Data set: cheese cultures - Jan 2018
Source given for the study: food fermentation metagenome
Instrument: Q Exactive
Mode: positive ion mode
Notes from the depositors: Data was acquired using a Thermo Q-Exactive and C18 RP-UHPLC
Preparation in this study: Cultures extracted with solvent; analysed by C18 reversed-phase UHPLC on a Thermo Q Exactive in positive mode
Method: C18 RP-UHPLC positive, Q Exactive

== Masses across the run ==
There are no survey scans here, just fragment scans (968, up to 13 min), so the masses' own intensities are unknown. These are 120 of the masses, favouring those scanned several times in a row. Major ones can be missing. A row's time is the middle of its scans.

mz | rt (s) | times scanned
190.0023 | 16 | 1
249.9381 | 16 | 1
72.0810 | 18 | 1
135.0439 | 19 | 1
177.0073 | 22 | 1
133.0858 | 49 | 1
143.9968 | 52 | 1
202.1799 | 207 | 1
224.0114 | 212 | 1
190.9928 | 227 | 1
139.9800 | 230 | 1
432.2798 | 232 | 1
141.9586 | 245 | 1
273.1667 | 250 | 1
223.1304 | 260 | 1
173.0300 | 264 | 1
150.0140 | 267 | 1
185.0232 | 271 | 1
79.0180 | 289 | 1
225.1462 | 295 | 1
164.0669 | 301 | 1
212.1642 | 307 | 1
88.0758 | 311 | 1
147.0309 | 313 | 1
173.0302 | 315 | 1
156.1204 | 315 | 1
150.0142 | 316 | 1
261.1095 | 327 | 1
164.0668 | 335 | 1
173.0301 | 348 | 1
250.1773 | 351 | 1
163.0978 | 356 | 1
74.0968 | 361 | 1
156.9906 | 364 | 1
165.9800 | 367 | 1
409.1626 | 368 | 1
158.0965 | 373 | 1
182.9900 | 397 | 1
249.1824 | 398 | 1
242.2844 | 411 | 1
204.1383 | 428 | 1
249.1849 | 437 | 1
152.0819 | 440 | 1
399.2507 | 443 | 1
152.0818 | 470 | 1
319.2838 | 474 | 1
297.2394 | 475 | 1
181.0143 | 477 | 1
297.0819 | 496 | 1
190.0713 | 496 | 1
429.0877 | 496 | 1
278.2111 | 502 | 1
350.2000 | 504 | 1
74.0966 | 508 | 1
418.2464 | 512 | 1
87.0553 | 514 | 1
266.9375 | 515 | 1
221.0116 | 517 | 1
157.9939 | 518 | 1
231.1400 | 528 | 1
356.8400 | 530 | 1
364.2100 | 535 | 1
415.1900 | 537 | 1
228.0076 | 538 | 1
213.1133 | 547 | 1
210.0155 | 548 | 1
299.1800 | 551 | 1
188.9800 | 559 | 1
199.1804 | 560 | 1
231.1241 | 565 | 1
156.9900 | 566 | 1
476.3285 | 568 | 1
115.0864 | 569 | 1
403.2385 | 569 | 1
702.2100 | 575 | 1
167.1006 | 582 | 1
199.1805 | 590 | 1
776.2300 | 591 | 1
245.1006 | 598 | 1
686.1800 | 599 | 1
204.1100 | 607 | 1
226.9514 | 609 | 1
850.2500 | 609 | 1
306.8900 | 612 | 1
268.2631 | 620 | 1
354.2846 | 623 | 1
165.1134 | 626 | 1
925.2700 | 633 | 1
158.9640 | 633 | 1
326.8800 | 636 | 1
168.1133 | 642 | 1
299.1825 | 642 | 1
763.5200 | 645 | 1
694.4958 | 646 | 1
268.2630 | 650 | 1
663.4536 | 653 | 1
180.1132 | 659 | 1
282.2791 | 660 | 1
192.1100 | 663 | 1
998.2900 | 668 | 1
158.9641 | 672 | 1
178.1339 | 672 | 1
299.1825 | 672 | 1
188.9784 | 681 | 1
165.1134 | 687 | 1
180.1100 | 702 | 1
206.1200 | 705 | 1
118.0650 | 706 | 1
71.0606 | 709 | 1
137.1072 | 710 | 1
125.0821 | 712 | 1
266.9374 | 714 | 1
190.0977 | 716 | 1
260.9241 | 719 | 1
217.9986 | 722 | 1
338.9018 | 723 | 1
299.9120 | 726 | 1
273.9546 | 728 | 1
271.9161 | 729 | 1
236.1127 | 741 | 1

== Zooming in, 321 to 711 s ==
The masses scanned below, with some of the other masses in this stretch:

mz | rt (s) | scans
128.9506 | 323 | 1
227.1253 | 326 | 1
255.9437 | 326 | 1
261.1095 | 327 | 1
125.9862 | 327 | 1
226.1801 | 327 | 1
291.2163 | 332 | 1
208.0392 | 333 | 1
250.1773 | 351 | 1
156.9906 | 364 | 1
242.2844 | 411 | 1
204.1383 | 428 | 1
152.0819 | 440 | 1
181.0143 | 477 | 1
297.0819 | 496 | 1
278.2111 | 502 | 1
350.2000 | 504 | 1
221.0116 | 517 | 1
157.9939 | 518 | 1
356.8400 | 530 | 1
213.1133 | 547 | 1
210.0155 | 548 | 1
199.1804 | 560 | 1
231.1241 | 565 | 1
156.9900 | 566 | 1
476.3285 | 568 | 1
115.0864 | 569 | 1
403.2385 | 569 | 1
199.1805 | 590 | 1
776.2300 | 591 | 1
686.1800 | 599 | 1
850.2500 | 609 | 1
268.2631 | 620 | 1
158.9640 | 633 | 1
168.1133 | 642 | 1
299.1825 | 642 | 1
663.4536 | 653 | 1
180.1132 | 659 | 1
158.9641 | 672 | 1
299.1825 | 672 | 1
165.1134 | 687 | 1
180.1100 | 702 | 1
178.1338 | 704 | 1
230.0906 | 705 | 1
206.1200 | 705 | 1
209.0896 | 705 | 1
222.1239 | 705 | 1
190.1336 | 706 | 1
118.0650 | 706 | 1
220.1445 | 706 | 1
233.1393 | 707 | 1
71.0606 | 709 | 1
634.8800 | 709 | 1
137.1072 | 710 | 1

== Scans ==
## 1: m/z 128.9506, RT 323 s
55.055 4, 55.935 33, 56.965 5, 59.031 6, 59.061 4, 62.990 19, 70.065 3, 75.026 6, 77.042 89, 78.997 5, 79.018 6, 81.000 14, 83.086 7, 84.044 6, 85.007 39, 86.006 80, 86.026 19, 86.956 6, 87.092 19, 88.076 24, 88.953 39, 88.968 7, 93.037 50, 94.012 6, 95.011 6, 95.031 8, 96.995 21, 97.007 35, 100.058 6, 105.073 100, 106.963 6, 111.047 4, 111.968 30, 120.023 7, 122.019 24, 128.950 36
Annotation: Best ion formula, uncertain: C2H3Cl2O2+. The call may need more than this one scan. Some main peaks are unassigned, so the spectrum may be mixed.

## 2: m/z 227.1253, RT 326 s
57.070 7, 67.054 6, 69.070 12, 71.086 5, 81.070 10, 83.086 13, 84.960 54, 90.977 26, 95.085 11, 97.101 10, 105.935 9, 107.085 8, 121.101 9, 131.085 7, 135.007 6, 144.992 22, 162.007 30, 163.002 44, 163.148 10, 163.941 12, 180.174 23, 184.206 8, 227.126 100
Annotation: Best ion formula, uncertain: C10H20NaO4+. A better scan would help confirm this. Some main peaks are unassigned, so the spectrum may be mixed.

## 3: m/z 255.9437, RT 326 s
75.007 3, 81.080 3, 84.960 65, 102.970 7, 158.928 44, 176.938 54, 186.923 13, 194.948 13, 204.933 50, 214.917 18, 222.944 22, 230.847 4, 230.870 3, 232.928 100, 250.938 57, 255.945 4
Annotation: Reads as inorganic or metal-containing ion.

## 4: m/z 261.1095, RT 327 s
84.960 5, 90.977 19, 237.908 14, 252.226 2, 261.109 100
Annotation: Reads as inorganic or metal-containing ion. A better scan would help confirm this.

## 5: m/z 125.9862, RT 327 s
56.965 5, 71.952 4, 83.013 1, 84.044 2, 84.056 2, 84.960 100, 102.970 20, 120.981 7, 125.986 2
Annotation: Probably not a sample metabolite as such: calcium adduct ion, CaC3H4NO2+.

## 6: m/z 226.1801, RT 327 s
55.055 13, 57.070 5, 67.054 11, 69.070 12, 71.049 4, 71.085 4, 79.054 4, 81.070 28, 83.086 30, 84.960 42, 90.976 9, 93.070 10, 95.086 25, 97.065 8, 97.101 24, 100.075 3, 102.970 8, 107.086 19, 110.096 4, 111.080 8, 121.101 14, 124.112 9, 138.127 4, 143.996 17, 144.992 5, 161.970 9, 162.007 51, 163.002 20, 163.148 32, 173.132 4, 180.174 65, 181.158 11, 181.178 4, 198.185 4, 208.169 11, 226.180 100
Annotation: Best ion formula, uncertain: C13H24NO2+.
Annotated peaks: 226.180 C13H24NO2+ precursor | 208.169 C13H22NO+ loss of H2O | 198.185 C12H24NO+ loss of CO | 181.158 C12H21O+ loss of CH3NO | 180.174 C12H22N+ loss of CH2O2 | 173.132 C13H17+ loss of 2 H2O + NH3 | 163.148 C12H19+ loss of CH5NO2 | 138.127 C9H16N+ loss of C4H8O2 | 124.112 C8H14N+ loss of C5H10O2 | 121.101 C9H13+ loss of C4H11NO2 | 111.080 C7H11O+ loss of C6H13NO | 110.096 C7H12N+ loss of C6H12O2 | 107.086 C8H11+ loss of C5H13NO2 | 100.075 C5H10NO+ loss of C8H14O | 97.101 C7H13+ loss of C6H11NO2 | 97.065 C6H9O+ loss of C7H15NO | 95.086 C7H11+ loss of C6H13NO2 | 93.070 C7H9+ loss of C6H15NO2 | 83.086 C6H11+ loss of C7H13NO2 | 81.070 C6H9+ loss of C7H15NO2 | 79.054 C6H7+ loss of C7H17NO2 | 71.085 C5H11+ loss of C8H13NO2 | 71.049 C4H7O+ loss of C9H17NO | 69.070 C5H9+ loss of C8H15NO2 | 67.054 C5H7+ loss of C8H17NO2 | 57.070 C4H9+ loss of C9H15NO2 | 55.055 C4H7+ loss of C9H17NO2

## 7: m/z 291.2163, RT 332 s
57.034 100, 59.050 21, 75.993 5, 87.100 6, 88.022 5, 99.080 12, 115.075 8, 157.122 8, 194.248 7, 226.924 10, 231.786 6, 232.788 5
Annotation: Likely formula C15H30O5 ([M+H]+, ion C15H31O5+). Class: Organooxygen compounds.
Annotated peaks: 157.122 C9H17O2+ loss of C6H14O3 | 115.075 C6H11O2+ loss of C9H20O3 | 99.080 C6H11O+ loss of C9H20O4 | 59.050 C3H7O+ | 57.034 C3H5O+
Ranked candidates: C=CCOCC(C)OCC(C)OCC(C)OCC(C)O as [M+H]+: 34% | 2-[2-[2-(2-prop-2-enoxypropoxy)propoxy]propoxy]propan-1-ol, C=CCOC(C)COC(C)COC(C)COC(C)CO as [M+H]+: 12% | PPG (5), CC(O)COC(C)COC(C)COC(C)COC(C)CO as [M+H-H2O]+: 7% | other: 47%

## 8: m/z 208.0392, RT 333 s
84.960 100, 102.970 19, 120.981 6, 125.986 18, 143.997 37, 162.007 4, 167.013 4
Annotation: Probably not a sample metabolite as such: calcium adduct ion, CaC7H10N3O2+.

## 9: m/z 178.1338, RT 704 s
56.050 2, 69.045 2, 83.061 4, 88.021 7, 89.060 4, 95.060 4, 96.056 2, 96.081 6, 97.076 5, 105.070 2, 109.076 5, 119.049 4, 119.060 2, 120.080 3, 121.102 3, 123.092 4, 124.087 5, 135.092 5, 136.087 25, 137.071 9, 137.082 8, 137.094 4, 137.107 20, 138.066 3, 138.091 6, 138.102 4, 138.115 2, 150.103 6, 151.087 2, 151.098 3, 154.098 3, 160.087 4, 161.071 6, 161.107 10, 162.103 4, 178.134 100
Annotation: Best ion formula, uncertain: C10H16N3+.
Annotated peaks: 178.134 C10H16N3+ precursor | 162.103 C9H12N3+ loss of CH4 | 161.107 C10H13N2+ loss of NH3 | 150.103 C8H12N3+ loss of C2H4 | 138.102 C7H12N3+ loss of C3H4 | 137.107 C8H13N2+ loss of C2H3N | 137.094 C7H11N3+• | 136.087 C7H10N3+ loss of C3H6 | 135.092 C8H11N2+ loss of C2H5N | 124.087 C6H10N3+ loss of C4H6 | 123.092 C7H11N2+ loss of C3H5N | 121.102 C9H13+ loss of CH3N3 | 120.080 C8H10N+ loss of C2H6N2 | 119.060 C7H7N2+ loss of C3H9N | 109.076 C6H9N2+ loss of C4H7N | 105.070 C8H9+ loss of C2H7N3 | 97.076 C5H9N2+ loss of C5H7N | 96.081 C6H10N+ loss of C4H6N2 | 96.056 C4H6N3+ loss of C6H10 | 95.060 C5H7N2+ loss of C5H9N | 83.061 C4H7N2+ loss of C6H9N | 69.045 C3H5N2+ loss of C7H11N | 56.050 C3H6N+ loss of C7H10N2

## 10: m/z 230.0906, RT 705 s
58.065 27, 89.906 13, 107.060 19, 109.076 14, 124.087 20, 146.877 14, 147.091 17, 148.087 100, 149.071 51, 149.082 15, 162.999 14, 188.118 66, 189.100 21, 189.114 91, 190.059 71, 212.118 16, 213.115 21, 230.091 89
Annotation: Best ion formula, uncertain: C10H13N3NaO2+. Another ion of the same compound would help confirm this.
Annotated peaks: 230.091 C10H13N3NaO2+ precursor | 190.059 C7H9N3NaO2+ loss of C3H4 | 149.071 C8H9N2O+ loss of C2H4NNaO | 148.087 C8H10N3+ loss of C2H3NaO2 | 147.091 C9H11N2+ loss of CH2NNaO2 | 124.087 C6H10N3+ loss of C4H3NaO2 | 109.076 C6H9N2+ loss of C4H4NNaO2 | 107.060 C6H7N2+ loss of C4H6NNaO2 | 58.065 C3H8N+ loss of C7H5N2NaO2

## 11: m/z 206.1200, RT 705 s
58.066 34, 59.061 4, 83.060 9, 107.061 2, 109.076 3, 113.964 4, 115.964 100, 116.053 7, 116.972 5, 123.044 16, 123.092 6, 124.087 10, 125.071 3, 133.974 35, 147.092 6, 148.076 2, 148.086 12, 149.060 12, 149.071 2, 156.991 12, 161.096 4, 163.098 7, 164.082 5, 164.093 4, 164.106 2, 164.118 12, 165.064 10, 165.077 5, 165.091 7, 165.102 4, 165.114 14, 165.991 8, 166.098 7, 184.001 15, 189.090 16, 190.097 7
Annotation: No formula scored well. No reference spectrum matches.

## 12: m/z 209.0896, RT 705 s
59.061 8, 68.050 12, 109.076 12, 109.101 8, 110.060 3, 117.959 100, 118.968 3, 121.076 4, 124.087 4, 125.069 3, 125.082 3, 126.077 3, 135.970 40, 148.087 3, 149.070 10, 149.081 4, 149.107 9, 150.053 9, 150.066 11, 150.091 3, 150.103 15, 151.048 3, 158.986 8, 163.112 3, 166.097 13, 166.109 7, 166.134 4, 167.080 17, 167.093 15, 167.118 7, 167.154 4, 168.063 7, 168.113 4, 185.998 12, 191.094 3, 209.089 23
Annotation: Ion formula C8H14N2NaO3+; adduct and structure open. Another ion of the same compound would help confirm this. Some main peaks are unassigned, so the spectrum may be mixed.

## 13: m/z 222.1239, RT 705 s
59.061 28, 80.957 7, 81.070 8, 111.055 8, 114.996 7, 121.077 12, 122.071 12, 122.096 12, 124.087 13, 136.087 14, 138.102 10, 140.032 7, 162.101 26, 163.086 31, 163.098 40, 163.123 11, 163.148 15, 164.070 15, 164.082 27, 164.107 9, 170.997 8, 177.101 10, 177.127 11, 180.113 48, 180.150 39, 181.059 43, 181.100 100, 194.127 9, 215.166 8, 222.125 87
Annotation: Losses from the precursor: C2H2O to 180.113. No formula scored well. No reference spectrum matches.

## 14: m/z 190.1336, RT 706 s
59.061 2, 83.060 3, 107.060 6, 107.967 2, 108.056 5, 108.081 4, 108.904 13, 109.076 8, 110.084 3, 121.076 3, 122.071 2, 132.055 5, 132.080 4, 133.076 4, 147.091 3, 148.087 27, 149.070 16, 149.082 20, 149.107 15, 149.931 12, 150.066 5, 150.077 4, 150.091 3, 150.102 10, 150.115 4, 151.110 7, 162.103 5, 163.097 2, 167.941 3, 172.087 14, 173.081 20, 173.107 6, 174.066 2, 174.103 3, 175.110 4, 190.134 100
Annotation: Best ion formula, uncertain: C11H16N3+.
Annotated peaks: 190.134 C11H16N3+ precursor | 175.110 C10H13N3+• | 174.103 C10H12N3+ loss of CH4 | 173.107 C11H13N2+ loss of NH3 | 162.103 C9H12N3+ loss of C2H4 | 151.110 C8H13N3+• | 150.115 C9H14N2+• | 150.102 C8H12N3+ loss of C3H4 | 149.107 C9H13N2+ loss of C2H3N | 148.087 C8H10N3+ loss of C3H6 | 147.091 C9H11N2+ loss of C2H5N | 133.076 C8H9N2+ loss of C3H7N | 132.080 C9H10N+ loss of C2H6N2 | 132.055 C7H6N3+ loss of C4H10 | 122.071 C6H8N3+ loss of C5H8 | 121.076 C7H9N2+ loss of C4H7N | 109.076 C6H9N2+ loss of C5H7N | 108.081 C7H10N+ loss of C4H6N2 | 108.056 C5H6N3+ loss of C6H10 | 107.060 C6H7N2+ loss of C5H9N | 83.060 C4H7N2+ loss of C7H9N | 59.061 C2H7N2+ loss of C9H9N

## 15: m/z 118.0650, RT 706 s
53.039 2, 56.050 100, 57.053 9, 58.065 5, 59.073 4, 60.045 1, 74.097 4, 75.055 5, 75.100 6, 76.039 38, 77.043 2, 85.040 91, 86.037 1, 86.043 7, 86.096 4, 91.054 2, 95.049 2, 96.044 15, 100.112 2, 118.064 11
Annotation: Best ion formula, uncertain: C8H8N+.

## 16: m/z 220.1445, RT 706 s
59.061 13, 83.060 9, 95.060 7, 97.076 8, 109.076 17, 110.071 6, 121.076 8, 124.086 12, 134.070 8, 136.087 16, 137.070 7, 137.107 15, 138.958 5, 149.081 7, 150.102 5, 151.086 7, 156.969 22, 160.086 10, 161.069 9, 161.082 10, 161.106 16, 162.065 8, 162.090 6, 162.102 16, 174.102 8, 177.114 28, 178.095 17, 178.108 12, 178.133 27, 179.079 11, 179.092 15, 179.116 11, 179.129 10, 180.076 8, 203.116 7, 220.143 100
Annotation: Best ion formula, uncertain: C12H18N3O+.
Annotated peaks: 220.143 C12H18N3O+ precursor | 178.133 C10H16N3+ loss of C2H2O | 174.102 C10H12N3+ loss of C2H6O | 162.102 C9H12N3+ loss of C3H6O | 161.106 C10H13N2+ loss of C2H5NO | 160.086 C9H10N3+ loss of C3H8O | 151.086 C8H11N2O+ loss of C4H7N | 150.102 C8H12N3+ loss of C4H6O | 137.107 C8H13N2+ loss of C4H5NO | 137.070 C7H9N2O+ loss of C5H9N | 136.087 C7H10N3+ loss of C5H8O | 134.070 C7H8N3+ loss of C5H10O | 124.086 C6H10N3+ loss of C6H8O | 121.076 C7H9N2+ loss of C5H9NO | 110.071 C5H8N3+ loss of C7H10O | 109.076 C6H9N2+ loss of C6H9NO | 97.076 C5H9N2+ loss of C7H9NO | 95.060 C5H7N2+ loss of C7H11NO | 83.060 C4H7N2+ loss of C8H11NO | 59.061 C2H7N2+ loss of C10H11NO

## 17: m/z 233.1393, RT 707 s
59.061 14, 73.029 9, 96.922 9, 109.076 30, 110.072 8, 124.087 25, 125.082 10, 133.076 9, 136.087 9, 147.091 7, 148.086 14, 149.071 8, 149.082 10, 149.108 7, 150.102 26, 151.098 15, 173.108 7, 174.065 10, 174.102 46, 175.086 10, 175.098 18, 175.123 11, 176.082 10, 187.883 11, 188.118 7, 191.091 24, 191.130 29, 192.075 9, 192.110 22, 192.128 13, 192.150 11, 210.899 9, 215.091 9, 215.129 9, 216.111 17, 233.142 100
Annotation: Losses from the precursor: H2O to 215.129, C2H2O to 191.130, CH3NO to 188.118, C3H9N to 174.065. Formula candidates: C12H17N4O+ 0.89. The first would be C12H16N4O as [M+H]+. Under C12H17N4O+: peaks explained: 215.129 C12H15N4+, 191.130 C10H15N4+, 188.118 C11H14N3+, 176.082 C9H10N3O+, 175.123 C11H15N2+, 175.098 C9H11N4+, 175.086 C10H11N2O+, 174.102 C10H12N3+, 174.065 C9H8N3O+, 173.108 C11H13N2+, 151.098 C7H11N4+, 150.102 C8H12N3+, 149.108 C9H13N2+, 149.082 C7H9N4+, 149.071 C8H9N2O+, 148.086 C8H10N3+, 147.091 C9H11N2+, 136.087 C7H10N3+, 133.076 C8H9N2+, 125.082 C5H9N4+, 124.087 C6H10N3+, 110.072 C5H8N3+, 109.076 C6H9N2+, 59.061 C2H7N2+. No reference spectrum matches.

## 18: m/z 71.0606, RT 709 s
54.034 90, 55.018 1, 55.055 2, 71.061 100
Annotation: Likely formula C3H6N2 ([M+H]+, ion C3H7N2+).
Annotated peaks: 71.061 C3H7N2+ precursor | 54.034 C3H4N+ loss of NH3
Ranked candidates for C3H6N2 [M+H]+: Aminopropionitrile, N#CCCN: 11% | other: 89%

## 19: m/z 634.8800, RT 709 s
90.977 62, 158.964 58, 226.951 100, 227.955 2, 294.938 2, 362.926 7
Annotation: Reads as salt cluster ion.

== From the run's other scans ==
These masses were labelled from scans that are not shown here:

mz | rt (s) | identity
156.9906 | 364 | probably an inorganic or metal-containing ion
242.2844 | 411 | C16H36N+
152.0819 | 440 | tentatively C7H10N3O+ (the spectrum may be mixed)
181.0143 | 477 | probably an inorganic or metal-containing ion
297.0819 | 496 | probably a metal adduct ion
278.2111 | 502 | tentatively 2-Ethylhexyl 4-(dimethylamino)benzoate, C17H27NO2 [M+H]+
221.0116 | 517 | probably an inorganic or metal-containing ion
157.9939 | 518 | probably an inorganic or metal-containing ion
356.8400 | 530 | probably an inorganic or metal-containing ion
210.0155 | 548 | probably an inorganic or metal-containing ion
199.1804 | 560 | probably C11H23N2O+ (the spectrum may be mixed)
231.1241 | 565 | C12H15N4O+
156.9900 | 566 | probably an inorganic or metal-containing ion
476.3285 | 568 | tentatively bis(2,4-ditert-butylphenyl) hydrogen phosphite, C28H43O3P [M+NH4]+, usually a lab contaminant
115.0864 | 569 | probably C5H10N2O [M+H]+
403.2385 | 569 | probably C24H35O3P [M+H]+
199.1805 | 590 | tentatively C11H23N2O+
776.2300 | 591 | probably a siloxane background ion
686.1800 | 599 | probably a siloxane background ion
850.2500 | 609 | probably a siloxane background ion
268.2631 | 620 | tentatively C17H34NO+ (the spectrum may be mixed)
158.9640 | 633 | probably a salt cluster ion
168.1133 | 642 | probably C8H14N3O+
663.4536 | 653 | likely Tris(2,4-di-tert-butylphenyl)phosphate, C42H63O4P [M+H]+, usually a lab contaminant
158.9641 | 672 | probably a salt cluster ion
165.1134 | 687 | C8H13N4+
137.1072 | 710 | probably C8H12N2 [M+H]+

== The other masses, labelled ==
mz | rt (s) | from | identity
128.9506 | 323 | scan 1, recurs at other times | tentatively C2H3Cl2O2+ (the spectrum may be mixed) (perhaps background, or a peak's tail)
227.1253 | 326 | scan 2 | tentatively C10H20NaO4+ (the spectrum may be mixed)
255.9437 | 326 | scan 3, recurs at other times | probably an inorganic or metal-containing ion (perhaps background, or a peak's tail)
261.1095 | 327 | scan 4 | probably an inorganic or metal-containing ion
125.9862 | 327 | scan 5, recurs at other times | probably a calcium adduct ion (perhaps background, or a peak's tail)
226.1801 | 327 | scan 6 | tentatively C13H24NO2+
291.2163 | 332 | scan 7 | probably C15H30O5 [M+H]+
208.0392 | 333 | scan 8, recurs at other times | probably a calcium adduct ion (perhaps background, or a peak's tail)
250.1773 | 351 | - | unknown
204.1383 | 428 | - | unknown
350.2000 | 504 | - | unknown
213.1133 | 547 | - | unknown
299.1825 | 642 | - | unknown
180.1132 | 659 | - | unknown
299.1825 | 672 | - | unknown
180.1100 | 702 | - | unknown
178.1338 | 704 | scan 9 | tentatively C10H16N3+
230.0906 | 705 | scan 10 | tentatively C10H13N3NaO2+
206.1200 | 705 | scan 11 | unknown
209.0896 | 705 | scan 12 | probably C8H14N2NaO3+ (the spectrum may be mixed)
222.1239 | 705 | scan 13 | unknown
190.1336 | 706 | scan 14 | tentatively C11H16N3+
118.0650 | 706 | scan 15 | tentatively C8H8N+
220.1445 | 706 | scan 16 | tentatively C12H18N3O+
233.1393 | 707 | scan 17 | unknown
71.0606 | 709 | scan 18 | probably C3H6N2 [M+H]+
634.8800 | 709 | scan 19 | probably a salt cluster ion